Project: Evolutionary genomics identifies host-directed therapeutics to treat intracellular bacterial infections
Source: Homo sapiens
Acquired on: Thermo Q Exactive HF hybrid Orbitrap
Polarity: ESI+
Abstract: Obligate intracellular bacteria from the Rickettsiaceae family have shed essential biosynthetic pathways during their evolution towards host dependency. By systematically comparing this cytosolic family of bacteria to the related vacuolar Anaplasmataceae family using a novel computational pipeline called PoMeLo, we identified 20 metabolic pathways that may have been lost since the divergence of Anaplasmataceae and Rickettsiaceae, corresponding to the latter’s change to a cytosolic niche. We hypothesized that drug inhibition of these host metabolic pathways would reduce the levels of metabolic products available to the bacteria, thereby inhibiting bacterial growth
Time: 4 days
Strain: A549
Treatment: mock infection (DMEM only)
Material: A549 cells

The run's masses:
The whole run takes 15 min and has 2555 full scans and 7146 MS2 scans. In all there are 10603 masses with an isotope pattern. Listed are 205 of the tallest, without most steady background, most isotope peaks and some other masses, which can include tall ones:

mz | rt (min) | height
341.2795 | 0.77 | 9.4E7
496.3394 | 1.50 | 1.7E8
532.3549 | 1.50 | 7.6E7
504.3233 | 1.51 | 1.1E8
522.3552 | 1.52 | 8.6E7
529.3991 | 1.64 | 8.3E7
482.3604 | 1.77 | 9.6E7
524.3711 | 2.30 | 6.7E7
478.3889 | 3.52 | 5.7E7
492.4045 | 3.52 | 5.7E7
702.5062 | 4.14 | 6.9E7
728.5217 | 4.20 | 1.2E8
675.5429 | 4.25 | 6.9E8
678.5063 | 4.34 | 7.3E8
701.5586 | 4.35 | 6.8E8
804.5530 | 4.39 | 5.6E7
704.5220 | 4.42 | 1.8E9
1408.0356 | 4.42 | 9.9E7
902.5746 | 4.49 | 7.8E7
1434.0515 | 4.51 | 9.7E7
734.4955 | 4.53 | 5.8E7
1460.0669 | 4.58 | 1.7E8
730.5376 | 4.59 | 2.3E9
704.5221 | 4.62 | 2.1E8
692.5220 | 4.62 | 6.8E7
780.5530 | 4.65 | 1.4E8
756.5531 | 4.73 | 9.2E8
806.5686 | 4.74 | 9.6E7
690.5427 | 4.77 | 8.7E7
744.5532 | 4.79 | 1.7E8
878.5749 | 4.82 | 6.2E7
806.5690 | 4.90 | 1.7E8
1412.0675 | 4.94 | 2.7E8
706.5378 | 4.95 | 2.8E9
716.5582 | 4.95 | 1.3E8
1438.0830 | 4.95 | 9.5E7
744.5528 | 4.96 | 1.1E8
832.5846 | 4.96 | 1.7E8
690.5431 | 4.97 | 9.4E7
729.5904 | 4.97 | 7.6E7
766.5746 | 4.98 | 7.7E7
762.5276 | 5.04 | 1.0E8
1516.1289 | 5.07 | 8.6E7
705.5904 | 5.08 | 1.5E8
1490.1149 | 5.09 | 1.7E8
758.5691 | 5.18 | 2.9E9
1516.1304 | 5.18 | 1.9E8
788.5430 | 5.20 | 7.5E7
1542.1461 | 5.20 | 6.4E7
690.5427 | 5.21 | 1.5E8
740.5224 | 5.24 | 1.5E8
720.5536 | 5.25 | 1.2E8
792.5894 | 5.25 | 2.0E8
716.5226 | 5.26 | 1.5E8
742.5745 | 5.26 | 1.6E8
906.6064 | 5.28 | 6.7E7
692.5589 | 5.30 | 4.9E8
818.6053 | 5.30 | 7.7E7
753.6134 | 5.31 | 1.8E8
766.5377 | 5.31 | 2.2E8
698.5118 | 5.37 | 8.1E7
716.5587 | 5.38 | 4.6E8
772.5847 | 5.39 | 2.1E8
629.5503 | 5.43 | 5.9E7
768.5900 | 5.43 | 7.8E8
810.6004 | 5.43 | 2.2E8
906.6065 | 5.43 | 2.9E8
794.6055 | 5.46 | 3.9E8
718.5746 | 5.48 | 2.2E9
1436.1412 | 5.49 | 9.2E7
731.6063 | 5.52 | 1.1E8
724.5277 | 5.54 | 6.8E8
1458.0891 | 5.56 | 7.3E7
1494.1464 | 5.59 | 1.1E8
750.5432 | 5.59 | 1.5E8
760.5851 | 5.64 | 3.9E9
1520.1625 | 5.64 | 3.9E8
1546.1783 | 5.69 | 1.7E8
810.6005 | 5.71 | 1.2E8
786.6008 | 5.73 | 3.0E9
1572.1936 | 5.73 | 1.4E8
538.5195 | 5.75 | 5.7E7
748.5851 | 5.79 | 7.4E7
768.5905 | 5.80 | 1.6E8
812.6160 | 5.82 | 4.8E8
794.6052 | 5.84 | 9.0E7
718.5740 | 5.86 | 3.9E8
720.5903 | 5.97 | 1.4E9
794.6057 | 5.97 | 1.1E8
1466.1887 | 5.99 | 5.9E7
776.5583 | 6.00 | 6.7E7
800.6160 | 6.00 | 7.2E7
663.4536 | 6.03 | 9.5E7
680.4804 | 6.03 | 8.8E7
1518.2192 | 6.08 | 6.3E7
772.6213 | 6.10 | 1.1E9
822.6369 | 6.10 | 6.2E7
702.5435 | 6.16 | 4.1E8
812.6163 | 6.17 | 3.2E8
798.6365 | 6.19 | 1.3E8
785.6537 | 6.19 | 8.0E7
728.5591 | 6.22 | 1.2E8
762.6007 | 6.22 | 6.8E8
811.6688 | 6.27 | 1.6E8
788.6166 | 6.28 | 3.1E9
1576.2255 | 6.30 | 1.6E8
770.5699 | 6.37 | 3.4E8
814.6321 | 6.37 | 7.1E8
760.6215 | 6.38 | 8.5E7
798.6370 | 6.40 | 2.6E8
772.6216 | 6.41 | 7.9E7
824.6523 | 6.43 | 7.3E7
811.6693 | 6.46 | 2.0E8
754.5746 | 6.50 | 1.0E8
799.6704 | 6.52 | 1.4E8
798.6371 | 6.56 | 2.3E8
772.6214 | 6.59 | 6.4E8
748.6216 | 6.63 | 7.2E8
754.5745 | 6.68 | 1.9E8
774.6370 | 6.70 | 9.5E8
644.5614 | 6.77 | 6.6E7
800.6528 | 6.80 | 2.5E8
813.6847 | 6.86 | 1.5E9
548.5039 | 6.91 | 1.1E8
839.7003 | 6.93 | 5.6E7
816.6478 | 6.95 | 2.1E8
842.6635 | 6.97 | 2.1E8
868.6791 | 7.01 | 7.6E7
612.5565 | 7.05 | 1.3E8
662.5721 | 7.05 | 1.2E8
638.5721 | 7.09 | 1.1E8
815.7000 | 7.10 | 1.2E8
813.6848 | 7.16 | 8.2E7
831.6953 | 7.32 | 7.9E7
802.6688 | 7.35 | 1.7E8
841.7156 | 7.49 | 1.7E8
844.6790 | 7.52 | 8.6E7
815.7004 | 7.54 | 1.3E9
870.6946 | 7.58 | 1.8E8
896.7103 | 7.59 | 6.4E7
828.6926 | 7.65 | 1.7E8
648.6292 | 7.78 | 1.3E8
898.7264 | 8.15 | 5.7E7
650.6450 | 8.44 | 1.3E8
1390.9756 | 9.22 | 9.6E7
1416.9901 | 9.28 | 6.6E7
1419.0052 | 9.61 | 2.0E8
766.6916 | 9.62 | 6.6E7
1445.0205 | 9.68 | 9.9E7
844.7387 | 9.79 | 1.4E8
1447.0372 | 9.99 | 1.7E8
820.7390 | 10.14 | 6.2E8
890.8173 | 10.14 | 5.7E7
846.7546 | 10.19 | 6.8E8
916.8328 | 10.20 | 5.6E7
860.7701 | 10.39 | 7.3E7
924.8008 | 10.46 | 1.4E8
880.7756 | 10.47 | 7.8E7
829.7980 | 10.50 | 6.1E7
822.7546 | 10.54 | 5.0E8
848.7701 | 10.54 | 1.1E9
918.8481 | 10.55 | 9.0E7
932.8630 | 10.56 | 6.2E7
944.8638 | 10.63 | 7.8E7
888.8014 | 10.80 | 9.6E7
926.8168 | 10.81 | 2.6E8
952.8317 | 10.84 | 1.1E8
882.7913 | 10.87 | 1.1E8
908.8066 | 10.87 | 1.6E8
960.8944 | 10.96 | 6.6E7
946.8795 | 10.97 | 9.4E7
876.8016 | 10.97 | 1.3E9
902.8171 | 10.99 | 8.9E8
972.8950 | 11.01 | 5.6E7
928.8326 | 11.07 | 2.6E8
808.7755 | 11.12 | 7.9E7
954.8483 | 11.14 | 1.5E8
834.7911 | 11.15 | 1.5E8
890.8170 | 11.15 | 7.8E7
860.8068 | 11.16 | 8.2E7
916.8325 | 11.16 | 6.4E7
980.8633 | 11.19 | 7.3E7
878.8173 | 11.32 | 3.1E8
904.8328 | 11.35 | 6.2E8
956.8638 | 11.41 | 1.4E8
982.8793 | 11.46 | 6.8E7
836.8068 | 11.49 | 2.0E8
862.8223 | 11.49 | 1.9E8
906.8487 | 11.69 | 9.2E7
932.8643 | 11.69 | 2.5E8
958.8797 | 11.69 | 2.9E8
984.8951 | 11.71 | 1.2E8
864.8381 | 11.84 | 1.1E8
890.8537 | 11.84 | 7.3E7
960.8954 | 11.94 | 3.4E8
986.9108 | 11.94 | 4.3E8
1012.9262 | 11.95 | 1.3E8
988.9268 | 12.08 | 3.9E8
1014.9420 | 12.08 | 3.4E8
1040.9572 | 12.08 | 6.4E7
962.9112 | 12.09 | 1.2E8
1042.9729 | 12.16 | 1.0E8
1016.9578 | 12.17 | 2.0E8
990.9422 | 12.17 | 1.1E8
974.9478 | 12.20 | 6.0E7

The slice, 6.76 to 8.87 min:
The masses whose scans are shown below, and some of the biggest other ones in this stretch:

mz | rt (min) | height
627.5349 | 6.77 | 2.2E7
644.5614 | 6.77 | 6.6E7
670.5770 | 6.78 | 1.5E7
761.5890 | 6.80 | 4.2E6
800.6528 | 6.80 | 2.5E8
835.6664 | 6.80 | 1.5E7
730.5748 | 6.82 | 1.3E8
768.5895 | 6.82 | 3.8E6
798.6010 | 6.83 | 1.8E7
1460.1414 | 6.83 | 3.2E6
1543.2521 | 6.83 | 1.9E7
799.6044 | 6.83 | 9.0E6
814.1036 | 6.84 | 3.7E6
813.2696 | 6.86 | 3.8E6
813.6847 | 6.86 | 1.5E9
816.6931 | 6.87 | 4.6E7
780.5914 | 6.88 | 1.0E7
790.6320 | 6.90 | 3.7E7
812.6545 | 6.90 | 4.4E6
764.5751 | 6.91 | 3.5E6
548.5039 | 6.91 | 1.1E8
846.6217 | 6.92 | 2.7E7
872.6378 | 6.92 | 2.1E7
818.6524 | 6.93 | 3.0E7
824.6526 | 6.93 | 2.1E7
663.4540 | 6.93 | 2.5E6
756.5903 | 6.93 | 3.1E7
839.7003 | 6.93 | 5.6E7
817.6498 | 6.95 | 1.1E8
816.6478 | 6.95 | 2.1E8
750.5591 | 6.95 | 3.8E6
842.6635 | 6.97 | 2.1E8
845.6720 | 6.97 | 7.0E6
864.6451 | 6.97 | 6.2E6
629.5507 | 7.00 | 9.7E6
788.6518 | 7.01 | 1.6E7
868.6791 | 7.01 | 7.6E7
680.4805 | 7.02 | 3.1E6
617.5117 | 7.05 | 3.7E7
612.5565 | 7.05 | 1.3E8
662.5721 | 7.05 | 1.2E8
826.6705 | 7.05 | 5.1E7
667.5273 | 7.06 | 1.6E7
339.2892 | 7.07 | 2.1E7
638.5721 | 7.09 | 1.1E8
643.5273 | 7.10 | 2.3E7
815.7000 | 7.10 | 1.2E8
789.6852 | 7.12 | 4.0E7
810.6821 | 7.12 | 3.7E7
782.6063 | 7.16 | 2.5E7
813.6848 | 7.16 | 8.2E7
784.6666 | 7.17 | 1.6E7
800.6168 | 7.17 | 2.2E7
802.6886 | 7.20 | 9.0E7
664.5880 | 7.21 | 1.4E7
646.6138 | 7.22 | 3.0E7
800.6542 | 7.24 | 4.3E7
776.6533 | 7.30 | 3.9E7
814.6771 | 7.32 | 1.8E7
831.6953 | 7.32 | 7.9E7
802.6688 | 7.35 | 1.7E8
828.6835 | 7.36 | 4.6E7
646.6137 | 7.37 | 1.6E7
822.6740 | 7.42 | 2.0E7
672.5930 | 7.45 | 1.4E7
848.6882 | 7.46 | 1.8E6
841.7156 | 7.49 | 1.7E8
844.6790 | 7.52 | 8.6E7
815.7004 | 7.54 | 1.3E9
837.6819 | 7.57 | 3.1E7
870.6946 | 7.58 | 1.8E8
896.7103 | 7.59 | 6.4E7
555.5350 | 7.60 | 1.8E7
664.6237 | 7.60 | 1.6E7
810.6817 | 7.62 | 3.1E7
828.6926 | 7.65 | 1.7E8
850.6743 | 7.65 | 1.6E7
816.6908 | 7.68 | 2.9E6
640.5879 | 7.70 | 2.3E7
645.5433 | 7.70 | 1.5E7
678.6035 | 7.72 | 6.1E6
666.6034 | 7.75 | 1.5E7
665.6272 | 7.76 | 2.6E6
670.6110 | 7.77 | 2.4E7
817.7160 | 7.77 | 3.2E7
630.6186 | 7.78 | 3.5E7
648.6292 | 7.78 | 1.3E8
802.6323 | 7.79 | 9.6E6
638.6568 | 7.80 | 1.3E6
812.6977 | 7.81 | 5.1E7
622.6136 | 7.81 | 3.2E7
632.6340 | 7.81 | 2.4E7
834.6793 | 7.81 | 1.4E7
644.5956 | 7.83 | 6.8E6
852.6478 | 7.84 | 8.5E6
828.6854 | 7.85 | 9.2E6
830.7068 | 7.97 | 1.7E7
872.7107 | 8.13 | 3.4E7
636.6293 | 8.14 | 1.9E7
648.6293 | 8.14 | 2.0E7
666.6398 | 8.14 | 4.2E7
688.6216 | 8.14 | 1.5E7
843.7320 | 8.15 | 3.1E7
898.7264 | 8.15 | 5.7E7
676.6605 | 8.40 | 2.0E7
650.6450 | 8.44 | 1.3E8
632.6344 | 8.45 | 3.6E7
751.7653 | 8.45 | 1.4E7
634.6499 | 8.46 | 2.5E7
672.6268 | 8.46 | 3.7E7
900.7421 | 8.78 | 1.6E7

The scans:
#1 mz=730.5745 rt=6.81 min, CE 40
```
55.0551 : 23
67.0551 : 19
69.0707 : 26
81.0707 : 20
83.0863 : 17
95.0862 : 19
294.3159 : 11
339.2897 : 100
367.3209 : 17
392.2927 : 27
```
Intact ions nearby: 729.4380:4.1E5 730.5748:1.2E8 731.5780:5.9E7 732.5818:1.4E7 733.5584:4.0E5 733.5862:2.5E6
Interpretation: Ion formula C41H81NO7P+; adduct and structure open.

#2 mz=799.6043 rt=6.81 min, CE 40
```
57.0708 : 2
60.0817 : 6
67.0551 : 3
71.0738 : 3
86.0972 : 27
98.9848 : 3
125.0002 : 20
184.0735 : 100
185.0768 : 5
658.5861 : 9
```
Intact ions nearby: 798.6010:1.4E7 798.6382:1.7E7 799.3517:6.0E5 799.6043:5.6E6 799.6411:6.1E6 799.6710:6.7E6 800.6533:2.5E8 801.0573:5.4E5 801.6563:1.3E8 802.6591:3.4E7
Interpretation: Ion formula C45H85NO8P+; adduct and structure open. Likely class: Glycerophospholipids. What was isolated is the M+1 isotope of that ion. The spectrum may be mixed.

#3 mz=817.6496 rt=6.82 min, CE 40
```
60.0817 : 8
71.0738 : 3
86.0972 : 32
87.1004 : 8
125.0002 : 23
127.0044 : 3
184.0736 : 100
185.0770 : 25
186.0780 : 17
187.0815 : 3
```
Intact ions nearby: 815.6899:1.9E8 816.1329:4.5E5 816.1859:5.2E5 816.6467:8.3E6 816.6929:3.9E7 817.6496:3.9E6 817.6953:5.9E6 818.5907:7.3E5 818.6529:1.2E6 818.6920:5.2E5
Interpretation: Lipid PC 38:1 (C46H90NO8P, [M+H]+); chains and positions are not fixed. What was isolated is the M+1 isotope of that ion. The spectrum may be mixed.

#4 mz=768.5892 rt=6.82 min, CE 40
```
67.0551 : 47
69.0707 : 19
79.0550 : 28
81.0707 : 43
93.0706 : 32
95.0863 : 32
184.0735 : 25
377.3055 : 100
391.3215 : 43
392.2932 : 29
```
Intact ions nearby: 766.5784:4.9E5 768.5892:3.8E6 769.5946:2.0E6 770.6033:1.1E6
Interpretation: Tentative composition C44H83NO7P+.
Assigned peaks:
67.0551 = C5H7+
69.0707 = C5H9+
79.0550 = C6H7+
81.0707 = C6H9+
93.0706 = C7H9+
95.0863 = C7H11+
184.0735 = C5H15NO4P+
392.2932 = C24H40O4+•

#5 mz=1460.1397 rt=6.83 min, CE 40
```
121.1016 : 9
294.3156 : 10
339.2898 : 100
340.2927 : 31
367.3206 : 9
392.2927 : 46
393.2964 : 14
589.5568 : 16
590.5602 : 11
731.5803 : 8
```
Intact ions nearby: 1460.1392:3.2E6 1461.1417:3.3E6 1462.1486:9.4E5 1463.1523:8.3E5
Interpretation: Ion formula C82H161N2O14P2+; adduct and structure open. This ion alone may not settle the call.

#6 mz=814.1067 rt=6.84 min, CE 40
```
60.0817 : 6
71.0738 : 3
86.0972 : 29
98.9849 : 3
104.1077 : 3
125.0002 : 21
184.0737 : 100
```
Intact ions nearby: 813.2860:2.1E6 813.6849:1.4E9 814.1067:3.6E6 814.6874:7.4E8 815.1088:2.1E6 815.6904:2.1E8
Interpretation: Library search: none. Formula: undetermined. By mass alone: 86.0972 C5H12N+, 60.0817 C3H10N+. The spectrum may be mixed.

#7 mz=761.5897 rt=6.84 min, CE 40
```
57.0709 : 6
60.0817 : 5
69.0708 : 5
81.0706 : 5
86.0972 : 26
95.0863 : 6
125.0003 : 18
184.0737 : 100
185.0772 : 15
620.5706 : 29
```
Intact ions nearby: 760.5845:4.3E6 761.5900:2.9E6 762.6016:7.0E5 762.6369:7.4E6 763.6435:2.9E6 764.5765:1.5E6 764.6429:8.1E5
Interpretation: Ion formula C42H83NO8P+; adduct and structure open. Likely class: Glycerophospholipids. What was isolated is the M+1 isotope of that ion.

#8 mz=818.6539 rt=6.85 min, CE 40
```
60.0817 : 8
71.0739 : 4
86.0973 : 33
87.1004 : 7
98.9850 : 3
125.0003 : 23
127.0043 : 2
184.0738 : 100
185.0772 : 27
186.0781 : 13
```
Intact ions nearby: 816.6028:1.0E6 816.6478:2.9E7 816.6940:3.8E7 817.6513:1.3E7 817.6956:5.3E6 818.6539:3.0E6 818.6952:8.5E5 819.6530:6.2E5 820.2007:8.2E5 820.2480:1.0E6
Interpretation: Lipid PC 38:1 (C46H90NO8P, [M+H]+); chains and positions are not fixed. What was isolated is the M+2 isotope of that ion.

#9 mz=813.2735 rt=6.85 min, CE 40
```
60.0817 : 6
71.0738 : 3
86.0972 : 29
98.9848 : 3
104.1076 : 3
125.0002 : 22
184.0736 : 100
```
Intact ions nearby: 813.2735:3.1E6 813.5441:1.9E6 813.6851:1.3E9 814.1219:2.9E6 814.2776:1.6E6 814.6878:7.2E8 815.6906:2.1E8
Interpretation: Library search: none. Formula: undetermined. By mass alone: 86.0972 C5H12N+, 60.0817 C3H10N+. The spectrum may be mixed.

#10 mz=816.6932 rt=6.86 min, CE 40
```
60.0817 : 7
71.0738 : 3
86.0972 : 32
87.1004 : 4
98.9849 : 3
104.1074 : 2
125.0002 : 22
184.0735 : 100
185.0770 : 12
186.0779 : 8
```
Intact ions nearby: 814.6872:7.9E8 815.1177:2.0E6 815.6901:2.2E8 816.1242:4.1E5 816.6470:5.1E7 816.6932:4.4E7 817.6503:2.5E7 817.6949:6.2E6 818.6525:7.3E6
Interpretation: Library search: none. Formula: undetermined. By mass alone: 86.0972 C5H12N+, 60.0817 C3H10N+. The spectrum may be mixed.

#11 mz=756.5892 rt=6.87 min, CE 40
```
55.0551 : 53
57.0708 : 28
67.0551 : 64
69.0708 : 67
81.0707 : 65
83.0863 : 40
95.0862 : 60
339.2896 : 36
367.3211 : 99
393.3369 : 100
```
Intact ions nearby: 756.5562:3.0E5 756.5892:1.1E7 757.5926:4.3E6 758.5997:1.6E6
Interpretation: Ion formula C43H83NO7P+; adduct and structure open. Likely class: Glycerophospholipids.
Assigned peaks:
55.0551 = C4H7+
57.0708 = C4H9+
67.0551 = C5H7+
69.0708 = C5H9+
81.0707 = C6H9+
83.0863 = C6H11+
95.0862 = C7H11+

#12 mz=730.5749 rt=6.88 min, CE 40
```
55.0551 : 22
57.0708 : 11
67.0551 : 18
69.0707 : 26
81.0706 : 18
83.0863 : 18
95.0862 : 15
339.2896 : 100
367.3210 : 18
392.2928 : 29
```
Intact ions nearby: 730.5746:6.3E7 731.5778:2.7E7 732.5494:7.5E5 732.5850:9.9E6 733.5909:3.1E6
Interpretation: Ion formula C41H81NO7P+; adduct and structure open. Likely class: Glycerophospholipids.
Assigned peaks:
55.0551 = C4H7+
57.0708 = C4H9+
67.0551 = C5H7+
69.0707 = C5H9+
81.0706 = C6H9+
83.0863 = C6H11+
95.0862 = C7H11+

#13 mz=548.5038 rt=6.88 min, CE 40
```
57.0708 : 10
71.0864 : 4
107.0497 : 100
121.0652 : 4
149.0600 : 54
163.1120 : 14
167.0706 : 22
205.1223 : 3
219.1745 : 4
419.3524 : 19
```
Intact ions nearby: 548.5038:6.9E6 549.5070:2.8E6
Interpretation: Likely Irganox 1076, CCCCCCCCCCCCCCCCCCOC(=O)CCc1cc(C(C)(C)C)c(O)c(C(C)(C)C)c1 or a close isomer (C35H62O3, [M+NH4]+). Likely class: Fatty Acyls.
Assigned peaks:
57.0708 = C4H9+
71.0864 = C5H11+
107.0497 = C7H7O+
121.0652 = C8H9O+
149.0600 = C9H9O2+
163.1120 = C11H15O+
167.0706 = C9H11O3+

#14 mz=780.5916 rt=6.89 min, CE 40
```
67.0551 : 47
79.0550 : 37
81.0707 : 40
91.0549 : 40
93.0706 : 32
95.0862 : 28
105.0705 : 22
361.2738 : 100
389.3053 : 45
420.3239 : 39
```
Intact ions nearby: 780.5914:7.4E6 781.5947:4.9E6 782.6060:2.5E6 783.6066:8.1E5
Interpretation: Ion formula C45H83NO7P+; adduct and structure open. Likely class: Glycerophospholipids.
Assigned peaks:
67.0551 = C5H7+
79.0550 = C6H7+
81.0707 = C6H9+
91.0549 = C7H7+
93.0706 = C7H9+
95.0862 = C7H11+
105.0705 = C8H9+

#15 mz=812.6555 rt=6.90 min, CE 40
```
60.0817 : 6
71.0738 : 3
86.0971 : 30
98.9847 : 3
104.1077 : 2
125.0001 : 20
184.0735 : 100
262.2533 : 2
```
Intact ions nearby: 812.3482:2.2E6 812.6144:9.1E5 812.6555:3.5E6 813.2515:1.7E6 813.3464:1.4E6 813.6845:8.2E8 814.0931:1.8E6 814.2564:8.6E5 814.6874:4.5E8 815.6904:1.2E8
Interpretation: Tentative composition C47H91NO7P+.
Assigned peaks:
60.0817 = C3H10N+
86.0971 = C5H12N+
125.0001 = C2H6O4P+
184.0735 = C5H15NO4P+

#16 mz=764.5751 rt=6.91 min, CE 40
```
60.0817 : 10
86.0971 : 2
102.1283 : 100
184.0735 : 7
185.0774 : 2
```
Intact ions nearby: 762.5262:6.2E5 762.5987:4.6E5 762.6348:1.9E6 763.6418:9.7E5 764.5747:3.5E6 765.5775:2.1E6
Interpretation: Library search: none. Formula: undetermined. By mass alone: 102.1283 C6H16N+, 60.0817 C3H10N+.

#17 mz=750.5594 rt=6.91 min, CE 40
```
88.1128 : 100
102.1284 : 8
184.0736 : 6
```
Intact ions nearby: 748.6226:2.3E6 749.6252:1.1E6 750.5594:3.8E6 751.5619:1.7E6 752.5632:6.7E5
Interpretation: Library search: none. Formula: undetermined. By mass alone: 102.1284 C6H16N+, 88.1128 C5H14N+.

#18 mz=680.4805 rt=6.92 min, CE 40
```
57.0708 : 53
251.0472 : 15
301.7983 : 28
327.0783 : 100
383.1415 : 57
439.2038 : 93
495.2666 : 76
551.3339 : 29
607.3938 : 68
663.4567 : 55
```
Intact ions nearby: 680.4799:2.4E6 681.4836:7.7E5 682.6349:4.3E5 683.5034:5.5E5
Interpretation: Tentative composition C42H67NO4P+.

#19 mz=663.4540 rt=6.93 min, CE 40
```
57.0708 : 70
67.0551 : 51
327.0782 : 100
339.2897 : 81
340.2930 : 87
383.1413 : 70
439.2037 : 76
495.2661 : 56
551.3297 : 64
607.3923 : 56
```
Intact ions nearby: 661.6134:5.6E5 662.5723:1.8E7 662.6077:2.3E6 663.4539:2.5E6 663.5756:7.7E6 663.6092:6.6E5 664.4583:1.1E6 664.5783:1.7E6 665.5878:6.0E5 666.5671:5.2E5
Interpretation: C42H64O4P+; most likely C42H63O4P as [M+H]+. No structure assigned. The spectrum may be mixed.

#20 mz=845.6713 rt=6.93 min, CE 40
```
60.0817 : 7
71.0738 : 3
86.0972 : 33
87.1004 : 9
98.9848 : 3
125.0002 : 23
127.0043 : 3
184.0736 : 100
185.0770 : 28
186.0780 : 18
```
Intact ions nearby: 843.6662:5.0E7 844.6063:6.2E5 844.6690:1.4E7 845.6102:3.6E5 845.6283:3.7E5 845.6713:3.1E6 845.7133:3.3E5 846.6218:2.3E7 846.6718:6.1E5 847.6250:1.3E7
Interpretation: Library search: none. Formula: undetermined. By mass alone: 86.0972 C5H12N+, 60.0817 C3H10N+.

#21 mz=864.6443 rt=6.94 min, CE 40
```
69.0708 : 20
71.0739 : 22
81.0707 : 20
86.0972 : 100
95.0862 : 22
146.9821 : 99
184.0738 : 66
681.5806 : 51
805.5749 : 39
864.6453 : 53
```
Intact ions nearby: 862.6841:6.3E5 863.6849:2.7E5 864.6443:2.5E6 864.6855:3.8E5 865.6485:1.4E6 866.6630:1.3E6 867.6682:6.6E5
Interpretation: Tentative composition C48H92NNaO8P+. Likely class: Glycerophospholipids.
Assigned peaks:
69.0708 = C5H9+
81.0707 = C6H9+
86.0972 = C5H12N+
95.0862 = C7H11+
146.9821 = C2H5NaO4P+
805.5749 = C45H83NaO8P+ loss of C3H9N
864.6453 = C48H92NNaO8P+ (precursor)

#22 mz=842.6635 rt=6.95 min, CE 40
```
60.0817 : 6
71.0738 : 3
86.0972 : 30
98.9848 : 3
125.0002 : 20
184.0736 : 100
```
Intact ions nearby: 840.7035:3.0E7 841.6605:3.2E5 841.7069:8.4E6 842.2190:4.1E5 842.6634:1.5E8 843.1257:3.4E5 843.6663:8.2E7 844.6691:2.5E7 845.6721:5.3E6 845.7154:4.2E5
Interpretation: [M+H]+ of PC 40:2, C48H92NO8P (rule-based lipid annotation).
Assigned peaks:
60.0817 = C3H10N+
86.0972 = C5H12N+
125.0002 = C2H6O4P+
184.0736 = C5H15NO4P+

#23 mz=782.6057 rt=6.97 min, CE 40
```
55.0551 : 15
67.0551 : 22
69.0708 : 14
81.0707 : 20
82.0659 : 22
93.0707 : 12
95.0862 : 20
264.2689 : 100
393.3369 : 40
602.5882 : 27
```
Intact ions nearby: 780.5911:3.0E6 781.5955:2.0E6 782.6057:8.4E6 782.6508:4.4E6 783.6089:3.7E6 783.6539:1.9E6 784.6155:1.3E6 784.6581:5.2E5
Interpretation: Tentative composition C45H85NO7P+.

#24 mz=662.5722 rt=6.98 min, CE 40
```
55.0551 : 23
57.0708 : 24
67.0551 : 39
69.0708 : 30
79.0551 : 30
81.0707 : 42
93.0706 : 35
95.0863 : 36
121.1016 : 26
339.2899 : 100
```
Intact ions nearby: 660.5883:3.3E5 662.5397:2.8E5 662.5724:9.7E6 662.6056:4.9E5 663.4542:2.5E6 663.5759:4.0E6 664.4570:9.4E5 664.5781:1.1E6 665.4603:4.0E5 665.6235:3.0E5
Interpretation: Ion formula C41H76NO5+; adduct and structure open. Likely class: Glycerolipids.
Assigned peaks:
55.0551 = C4H7+
57.0708 = C4H9+
67.0551 = C5H7+
69.0708 = C5H9+
79.0551 = C6H7+
81.0707 = C6H9+
93.0706 = C7H9+
95.0863 = C7H11+
121.1016 = C9H13+

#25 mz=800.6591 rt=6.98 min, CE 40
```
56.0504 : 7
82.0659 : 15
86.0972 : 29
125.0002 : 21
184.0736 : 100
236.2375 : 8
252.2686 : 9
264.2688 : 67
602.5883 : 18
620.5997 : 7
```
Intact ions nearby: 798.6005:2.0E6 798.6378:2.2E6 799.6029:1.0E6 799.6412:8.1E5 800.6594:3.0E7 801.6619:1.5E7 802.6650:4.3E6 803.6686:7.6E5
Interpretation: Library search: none. Formula: undetermined. By mass alone: 86.0972 C5H12N+, 82.0659 C5H8N+, 56.0504 C3H6N+.

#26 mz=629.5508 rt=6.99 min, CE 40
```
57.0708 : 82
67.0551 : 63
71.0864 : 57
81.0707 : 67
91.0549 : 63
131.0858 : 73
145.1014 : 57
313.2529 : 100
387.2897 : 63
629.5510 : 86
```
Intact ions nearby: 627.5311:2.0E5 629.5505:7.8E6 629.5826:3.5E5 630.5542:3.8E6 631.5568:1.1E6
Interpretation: Ion formula C41H73O4+; adduct and structure open. Likely class: Glycerolipids.
Assigned peaks:
57.0708 = C4H9+
67.0551 = C5H7+
71.0864 = C5H11+
81.0707 = C6H9+
91.0549 = C7H7+
131.0858 = C10H11+
145.1014 = C11H13+
629.5510 = C41H73O4+ (precursor)

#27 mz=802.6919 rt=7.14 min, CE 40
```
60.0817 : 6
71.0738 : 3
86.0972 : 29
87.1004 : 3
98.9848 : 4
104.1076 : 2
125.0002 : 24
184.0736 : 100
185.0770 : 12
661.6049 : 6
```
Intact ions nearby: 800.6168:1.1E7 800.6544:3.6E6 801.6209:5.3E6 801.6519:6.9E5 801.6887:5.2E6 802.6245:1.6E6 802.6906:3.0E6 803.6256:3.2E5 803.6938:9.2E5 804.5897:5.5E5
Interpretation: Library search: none. Formula: undetermined. By mass alone: 86.0972 C5H12N+, 60.0817 C3H10N+.

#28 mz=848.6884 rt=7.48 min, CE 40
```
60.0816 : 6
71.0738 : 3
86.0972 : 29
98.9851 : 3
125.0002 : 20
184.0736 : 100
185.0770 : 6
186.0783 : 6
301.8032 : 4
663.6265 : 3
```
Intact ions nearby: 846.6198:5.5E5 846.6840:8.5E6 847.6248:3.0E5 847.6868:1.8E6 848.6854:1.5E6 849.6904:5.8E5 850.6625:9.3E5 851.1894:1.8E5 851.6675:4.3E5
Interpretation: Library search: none. Formula: undetermined. By mass alone: 86.0972 C5H12N+, 60.0816 C3H10N+.

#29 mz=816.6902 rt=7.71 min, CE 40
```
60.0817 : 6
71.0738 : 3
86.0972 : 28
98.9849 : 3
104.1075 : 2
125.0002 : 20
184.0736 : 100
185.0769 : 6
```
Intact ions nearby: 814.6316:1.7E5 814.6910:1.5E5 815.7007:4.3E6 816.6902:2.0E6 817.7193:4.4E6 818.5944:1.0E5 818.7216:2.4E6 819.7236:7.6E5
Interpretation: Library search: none. Formula: undetermined. By mass alone: 86.0972 C5H12N+, 60.0817 C3H10N+.

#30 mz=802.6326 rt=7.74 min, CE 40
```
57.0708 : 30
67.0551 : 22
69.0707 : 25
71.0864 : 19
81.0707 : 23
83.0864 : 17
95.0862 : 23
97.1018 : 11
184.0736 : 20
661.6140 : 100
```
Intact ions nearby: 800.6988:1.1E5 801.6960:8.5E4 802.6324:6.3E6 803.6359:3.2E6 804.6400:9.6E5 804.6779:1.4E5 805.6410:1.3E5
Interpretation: Ion formula C45H89NO8P+; adduct and structure open. Likely class: Glycerophospholipids.
Assigned peaks:
57.0708 = C4H9+
67.0551 = C5H7+
69.0707 = C5H9+
71.0864 = C5H11+
81.0707 = C6H9+
83.0864 = C6H11+
95.0862 = C7H11+
97.1018 = C7H13+
184.0736 = C5H15NO4P+

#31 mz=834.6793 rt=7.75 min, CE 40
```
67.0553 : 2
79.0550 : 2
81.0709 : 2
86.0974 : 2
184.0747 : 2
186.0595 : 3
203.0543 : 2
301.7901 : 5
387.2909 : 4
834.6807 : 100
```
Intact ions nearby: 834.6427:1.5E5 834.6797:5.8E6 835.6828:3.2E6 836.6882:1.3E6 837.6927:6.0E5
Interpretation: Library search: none. Formula: undetermined. By mass alone: 86.0974 C5H12N+, 81.0709 C6H9+, 79.0550 C6H7+.

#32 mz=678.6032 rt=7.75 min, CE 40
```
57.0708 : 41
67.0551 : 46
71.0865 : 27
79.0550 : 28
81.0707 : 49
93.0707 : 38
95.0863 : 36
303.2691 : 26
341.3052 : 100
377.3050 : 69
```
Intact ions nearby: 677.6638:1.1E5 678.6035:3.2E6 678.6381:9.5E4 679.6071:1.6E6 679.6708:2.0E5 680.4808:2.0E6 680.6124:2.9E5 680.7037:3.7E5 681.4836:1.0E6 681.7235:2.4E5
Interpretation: Ion formula C42H80NO5+; adduct and structure open.
Assigned peaks:
57.0708 = C4H9+
67.0551 = C5H7+
71.0865 = C5H11+
79.0550 = C6H7+
81.0707 = C6H9+
93.0707 = C7H9+
95.0863 = C7H11+
303.2691 = C21H35O+

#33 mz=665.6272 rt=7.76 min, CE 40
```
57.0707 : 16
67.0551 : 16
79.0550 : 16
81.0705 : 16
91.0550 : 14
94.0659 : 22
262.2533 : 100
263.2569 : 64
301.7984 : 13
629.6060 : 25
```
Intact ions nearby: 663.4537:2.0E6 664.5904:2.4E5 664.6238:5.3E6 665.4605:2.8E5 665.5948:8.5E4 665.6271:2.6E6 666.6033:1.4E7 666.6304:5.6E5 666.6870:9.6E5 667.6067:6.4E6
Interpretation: Ion formula C42H82NO4+; adduct and structure open. What was isolated is the M+1 isotope of that ion.

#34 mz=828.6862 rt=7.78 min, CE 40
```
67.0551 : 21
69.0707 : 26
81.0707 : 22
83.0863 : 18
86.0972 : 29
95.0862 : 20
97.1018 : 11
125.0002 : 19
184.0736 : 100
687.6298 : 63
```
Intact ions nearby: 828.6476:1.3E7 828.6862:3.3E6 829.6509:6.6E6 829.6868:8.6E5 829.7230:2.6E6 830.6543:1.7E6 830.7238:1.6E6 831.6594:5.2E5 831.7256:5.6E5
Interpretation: C48H95NO7P+; most likely C48H94NO7P as [M+H]+. No structure assigned. A better scan would help confirm this. The spectrum may be mixed.
Assigned peaks:
67.0551 = C5H7+
69.0707 = C5H9+
81.0707 = C6H9+
83.0863 = C6H11+
86.0972 = C5H12N+
95.0862 = C7H11+
97.1018 = C7H13+
125.0002 = C2H6O4P+
184.0736 = C5H15NO4P+

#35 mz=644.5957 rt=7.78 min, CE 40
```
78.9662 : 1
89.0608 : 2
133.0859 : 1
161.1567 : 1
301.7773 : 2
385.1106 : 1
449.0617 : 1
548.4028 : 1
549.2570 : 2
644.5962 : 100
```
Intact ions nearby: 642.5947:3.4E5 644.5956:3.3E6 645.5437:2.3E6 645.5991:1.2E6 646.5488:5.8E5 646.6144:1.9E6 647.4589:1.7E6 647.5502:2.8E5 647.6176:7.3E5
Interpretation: Ion formula C40H79NNaO3+; adduct and structure open. This ion alone may not settle the call.

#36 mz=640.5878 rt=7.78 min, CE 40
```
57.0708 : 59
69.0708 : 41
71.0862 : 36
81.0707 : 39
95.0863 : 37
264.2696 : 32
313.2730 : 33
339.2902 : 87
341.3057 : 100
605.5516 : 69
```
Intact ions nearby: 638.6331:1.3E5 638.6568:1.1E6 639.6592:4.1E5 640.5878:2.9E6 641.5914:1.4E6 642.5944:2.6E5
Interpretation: Ion formula C39H78NO5+; adduct and structure open. Likely class: Glycerolipids.
Assigned peaks:
57.0708 = C4H9+
69.0708 = C5H9+
71.0862 = C5H11+
81.0707 = C6H9+
95.0863 = C7H11+
264.2696 = C18H34N+
339.2902 = C21H39O3+

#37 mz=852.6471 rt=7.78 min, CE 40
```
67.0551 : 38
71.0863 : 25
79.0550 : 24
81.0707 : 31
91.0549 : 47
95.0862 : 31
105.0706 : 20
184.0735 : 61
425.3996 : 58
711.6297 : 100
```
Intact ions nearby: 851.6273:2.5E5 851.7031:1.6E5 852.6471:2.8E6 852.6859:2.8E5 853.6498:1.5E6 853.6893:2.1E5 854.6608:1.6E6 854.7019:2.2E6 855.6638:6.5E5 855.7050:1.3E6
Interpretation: Ion formula C49H91NO8P+; adduct and structure open. Likely class: Glycerophospholipids.
Assigned peaks:
67.0551 = C5H7+
71.0863 = C5H11+
79.0550 = C6H7+
81.0707 = C6H9+
91.0549 = C7H7+
95.0862 = C7H11+
105.0706 = C8H9+
184.0735 = C5H15NO4P+

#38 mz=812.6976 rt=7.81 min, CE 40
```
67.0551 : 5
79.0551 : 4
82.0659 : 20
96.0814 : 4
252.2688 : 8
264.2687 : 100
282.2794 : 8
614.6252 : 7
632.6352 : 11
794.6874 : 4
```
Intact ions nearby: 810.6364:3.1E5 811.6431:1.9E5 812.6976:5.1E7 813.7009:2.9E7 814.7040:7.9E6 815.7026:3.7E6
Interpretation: Fragments are those of a hexosylceramide. Mass fits HexCer 18:1;O2/24:0, C48H93NO8, as [M+H]+.
Assigned peaks:
67.0551 = C5H7+
79.0551 = C6H7+
82.0659 = C5H8N+
96.0814 = C6H10N+
614.6252 = C42H80NO+

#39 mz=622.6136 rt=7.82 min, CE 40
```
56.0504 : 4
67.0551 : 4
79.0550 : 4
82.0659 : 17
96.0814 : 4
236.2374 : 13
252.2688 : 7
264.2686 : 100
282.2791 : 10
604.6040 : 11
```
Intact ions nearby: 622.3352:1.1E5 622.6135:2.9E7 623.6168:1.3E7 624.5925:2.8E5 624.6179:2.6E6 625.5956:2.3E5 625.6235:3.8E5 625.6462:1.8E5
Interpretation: Level 3: Cer 18:1;O2/22:0 | C40H79NO3 | [M+H]+.
Assigned peaks:
56.0504 = C3H6N+
79.0550 = C6H7+
82.0659 = C5H8N+
96.0814 = C6H10N+

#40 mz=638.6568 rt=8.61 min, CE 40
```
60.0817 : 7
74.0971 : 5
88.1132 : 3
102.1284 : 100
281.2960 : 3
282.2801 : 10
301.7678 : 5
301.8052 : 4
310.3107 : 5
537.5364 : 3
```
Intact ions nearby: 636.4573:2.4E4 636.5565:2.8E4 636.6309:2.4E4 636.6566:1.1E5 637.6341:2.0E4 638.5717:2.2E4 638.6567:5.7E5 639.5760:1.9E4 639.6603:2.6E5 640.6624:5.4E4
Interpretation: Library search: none. Candidate ion formulas, none certain: C40H84N3O2+ 0.32. By mass alone: 102.1284 C6H16N+, 74.0971 C4H12N+, 60.0817 C3H10N+.

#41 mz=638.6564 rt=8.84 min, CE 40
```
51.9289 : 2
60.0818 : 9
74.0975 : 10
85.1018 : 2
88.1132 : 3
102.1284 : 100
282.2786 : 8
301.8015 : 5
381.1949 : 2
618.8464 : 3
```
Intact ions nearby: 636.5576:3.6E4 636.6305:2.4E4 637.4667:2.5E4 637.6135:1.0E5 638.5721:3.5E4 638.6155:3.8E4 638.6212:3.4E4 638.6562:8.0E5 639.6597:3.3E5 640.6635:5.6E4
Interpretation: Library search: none. Candidate ion formulas, none certain: C40H84N3O2+ 0.22. By mass alone: 102.1284 C6H16N+, 74.0975 C4H12N+.

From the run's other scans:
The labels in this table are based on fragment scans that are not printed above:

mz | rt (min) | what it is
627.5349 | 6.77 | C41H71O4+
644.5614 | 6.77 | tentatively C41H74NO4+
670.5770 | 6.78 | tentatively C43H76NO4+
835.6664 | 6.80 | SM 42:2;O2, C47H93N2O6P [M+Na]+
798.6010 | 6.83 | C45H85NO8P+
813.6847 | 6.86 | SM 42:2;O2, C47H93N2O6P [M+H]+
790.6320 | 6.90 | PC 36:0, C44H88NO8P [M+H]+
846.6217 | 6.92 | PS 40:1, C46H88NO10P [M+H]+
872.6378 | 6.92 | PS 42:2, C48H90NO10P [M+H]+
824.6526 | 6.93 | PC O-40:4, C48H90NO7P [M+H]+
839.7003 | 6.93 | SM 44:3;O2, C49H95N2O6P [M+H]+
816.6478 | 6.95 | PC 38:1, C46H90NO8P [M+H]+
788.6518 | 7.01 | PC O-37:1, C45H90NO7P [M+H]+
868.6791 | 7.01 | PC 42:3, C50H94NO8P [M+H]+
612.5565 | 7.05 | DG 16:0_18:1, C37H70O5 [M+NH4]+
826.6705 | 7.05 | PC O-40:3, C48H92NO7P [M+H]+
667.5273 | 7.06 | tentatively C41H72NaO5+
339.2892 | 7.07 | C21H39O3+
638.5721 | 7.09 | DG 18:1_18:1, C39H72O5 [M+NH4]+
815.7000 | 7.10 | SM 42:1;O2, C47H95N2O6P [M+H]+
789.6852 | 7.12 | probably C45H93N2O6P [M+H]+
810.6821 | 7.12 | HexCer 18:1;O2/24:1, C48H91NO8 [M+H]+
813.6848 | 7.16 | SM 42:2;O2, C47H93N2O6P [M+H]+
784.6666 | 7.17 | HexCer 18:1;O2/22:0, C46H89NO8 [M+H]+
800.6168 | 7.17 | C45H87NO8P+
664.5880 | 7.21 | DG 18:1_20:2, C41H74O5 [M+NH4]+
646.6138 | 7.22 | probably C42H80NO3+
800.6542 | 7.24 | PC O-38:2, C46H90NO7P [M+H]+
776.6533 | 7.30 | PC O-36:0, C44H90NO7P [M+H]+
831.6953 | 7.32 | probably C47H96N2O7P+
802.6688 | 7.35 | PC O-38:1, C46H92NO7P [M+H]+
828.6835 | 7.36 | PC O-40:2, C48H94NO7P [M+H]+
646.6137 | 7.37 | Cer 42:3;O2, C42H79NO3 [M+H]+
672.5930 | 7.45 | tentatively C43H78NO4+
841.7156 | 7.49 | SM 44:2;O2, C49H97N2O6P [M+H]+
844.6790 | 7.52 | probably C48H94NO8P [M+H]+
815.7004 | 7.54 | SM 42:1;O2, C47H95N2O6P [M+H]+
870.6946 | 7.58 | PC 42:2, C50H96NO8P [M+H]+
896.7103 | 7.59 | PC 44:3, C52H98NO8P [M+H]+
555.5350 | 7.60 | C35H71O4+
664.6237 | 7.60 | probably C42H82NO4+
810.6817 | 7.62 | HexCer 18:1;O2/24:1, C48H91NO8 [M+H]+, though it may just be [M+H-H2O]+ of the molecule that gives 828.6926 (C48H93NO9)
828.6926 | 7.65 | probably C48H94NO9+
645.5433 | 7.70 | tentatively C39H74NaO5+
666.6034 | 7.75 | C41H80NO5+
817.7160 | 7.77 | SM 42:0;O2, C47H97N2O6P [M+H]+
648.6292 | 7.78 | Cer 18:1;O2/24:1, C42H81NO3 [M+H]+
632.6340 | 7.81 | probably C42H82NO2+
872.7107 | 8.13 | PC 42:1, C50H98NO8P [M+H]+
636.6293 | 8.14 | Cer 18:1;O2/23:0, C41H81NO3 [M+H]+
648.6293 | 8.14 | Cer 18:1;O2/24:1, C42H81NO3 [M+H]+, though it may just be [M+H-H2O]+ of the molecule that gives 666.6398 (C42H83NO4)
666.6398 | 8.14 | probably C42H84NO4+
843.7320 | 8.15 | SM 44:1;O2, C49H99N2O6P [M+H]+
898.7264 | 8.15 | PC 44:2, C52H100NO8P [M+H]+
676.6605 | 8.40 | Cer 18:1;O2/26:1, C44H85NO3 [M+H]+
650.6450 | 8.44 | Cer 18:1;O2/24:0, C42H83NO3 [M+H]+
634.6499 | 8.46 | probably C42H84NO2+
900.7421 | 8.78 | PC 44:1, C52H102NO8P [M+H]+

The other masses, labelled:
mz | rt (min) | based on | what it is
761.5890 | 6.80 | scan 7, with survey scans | probably an isotope peak of 760.5853
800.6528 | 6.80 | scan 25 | unassigned
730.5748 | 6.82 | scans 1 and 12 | probably C41H81NO7P+
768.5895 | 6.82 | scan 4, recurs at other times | tentatively C44H83NO7P+ (perhaps background, or a peak's tail)
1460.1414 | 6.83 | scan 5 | probably C82H161N2O14P2+
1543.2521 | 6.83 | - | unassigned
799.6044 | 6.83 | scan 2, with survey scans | probably an isotope peak of 798.6010
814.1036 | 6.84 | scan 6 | unassigned
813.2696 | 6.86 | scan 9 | unassigned
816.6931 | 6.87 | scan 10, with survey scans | probably an isotope peak of 813.6847
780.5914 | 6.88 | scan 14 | C45H83NO7P+
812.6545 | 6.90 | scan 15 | tentatively C47H91NO7P+
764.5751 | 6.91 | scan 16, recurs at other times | unassigned (perhaps background, or a peak's tail)
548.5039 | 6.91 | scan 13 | likely Irganox 1076 or an isomer, C35H62O3 [M+NH4]+, usually a lab contaminant
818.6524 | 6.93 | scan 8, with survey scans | probably an isotope peak of 816.6478
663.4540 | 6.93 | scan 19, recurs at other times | probably C42H63O4P [M+H]+ (the spectrum may be mixed) (perhaps background, or a peak's tail)
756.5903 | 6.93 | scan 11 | C43H83NO7P+
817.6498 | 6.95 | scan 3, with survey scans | probably an isotope peak of 816.6478
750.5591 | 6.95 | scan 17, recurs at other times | unassigned (perhaps background, or a peak's tail)
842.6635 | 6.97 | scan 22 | PC 40:2, C48H92NO8P [M+H]+
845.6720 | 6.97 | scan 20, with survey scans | probably an isotope peak of 842.6635
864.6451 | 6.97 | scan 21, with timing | probably [M+Na]+ of the molecule that gives 842.6635 (PC 40:2)
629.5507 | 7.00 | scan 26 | C41H73O4+
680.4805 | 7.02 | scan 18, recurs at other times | tentatively C42H67NO4P+ (perhaps background, or a peak's tail)
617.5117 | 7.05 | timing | probably [M+Na]+ of the molecule that gives 612.5565 (DG 16:0_18:1)
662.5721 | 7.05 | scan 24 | C41H76NO5+
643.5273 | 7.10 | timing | probably [M+Na]+ of the molecule that gives 638.5721 (DG 18:1_18:1)
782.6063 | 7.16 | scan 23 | tentatively C45H85NO7P+
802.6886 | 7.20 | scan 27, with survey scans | probably an isotope peak of 801.6863
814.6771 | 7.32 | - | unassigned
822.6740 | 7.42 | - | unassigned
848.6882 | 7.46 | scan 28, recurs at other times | unassigned (perhaps background, or a peak's tail)
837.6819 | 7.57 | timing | probably [M+Na]+ of the molecule that gives 815.7004 (SM 42:1;O2)
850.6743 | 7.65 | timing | probably [M+Na]+ of the molecule that gives 828.6926 (C48H93NO9)
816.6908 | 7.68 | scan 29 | unassigned
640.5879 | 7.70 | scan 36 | C39H78NO5+
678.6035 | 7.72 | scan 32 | C42H80NO5+
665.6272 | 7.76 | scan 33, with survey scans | probably an isotope peak of 664.6240
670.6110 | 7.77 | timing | probably [M+Na]+ of the molecule that gives 648.6292 (Cer 18:1;O2/24:1)
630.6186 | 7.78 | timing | probably [M+H-H2O]+ of the molecule that gives 648.6292 (Cer 18:1;O2/24:1)
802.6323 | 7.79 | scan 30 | C45H89NO8P+
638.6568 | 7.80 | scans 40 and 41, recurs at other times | unassigned (perhaps background, or a peak's tail)
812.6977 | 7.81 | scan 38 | HexCer 18:1;O2/24:0, C48H93NO8 [M+H]+
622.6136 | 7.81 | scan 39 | Cer 18:1;O2/22:0, C40H79NO3 [M+H]+
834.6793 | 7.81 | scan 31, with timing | probably [M+Na]+ of the molecule that gives 812.6977 (HexCer 18:1;O2/24:0)
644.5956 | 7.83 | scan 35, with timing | probably [M+Na]+ of the molecule that gives 622.6136 (Cer 18:1;O2/22:0)
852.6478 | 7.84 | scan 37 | C49H91NO8P+
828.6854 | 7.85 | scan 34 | probably C48H94NO7P [M+H]+ (the spectrum may be mixed)
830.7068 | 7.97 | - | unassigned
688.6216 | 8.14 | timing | probably [M+Na]+ of the molecule that gives 666.6398 (C42H83NO4)
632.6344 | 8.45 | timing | probably [M+H-H2O]+ of the molecule that gives 650.6450 (Cer 18:1;O2/24:0)
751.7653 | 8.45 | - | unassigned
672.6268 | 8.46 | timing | probably [M+Na]+ of the molecule that gives 650.6450 (Cer 18:1;O2/24:0)

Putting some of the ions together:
- At 6.97 min, 2 masses probably come from one molecule, PC 40:2 (C48H92NO8P): 842.6635 [M+H]+ and 864.6451 [M+Na]+.
- At 7.05 min, 2 masses probably come from one molecule, DG 16:0_18:1 (C37H70O5): 612.5565 [M+NH4]+ and 617.5117 [M+Na]+.
- At 7.09 min, 2 masses probably come from one molecule, DG 18:1_18:1 (C39H72O5): 638.5721 [M+NH4]+ and 643.5273 [M+Na]+.
- At 7.54 min, 2 masses probably come from one molecule, SM 42:1;O2 (C47H95N2O6P): 815.7004 [M+H]+ and 837.6819 [M+Na]+.
- At 7.65 min, 2 masses probably come from one molecule, C48H93NO9: 828.6926 [M+H]+ and 850.6743 [M+Na]+.
- At 7.78 min, 3 masses probably come from one molecule, Cer 18:1;O2/24:1 (C42H81NO3): 648.6292 [M+H]+, 670.6110 [M+Na]+ and 630.6186 [M+H-H2O]+.
- At 7.81 min, 2 masses probably come from one molecule, HexCer 18:1;O2/24:0 (C48H93NO8): 812.6977 [M+H]+ and 834.6793 [M+Na]+.
- At 7.81 min, 2 masses probably come from one molecule, Cer 18:1;O2/22:0 (C40H79NO3): 622.6136 [M+H]+ and 644.5956 [M+Na]+.
- At 8.14 min, 2 masses probably come from one molecule, C42H83NO4: 666.6398 [M+H]+ and 688.6216 [M+Na]+.
- At 8.44 min, 3 masses probably come from one molecule, Cer 18:1;O2/24:0 (C42H83NO3): 650.6450 [M+H]+, 672.6268 [M+Na]+ and 632.6344 [M+H-H2O]+.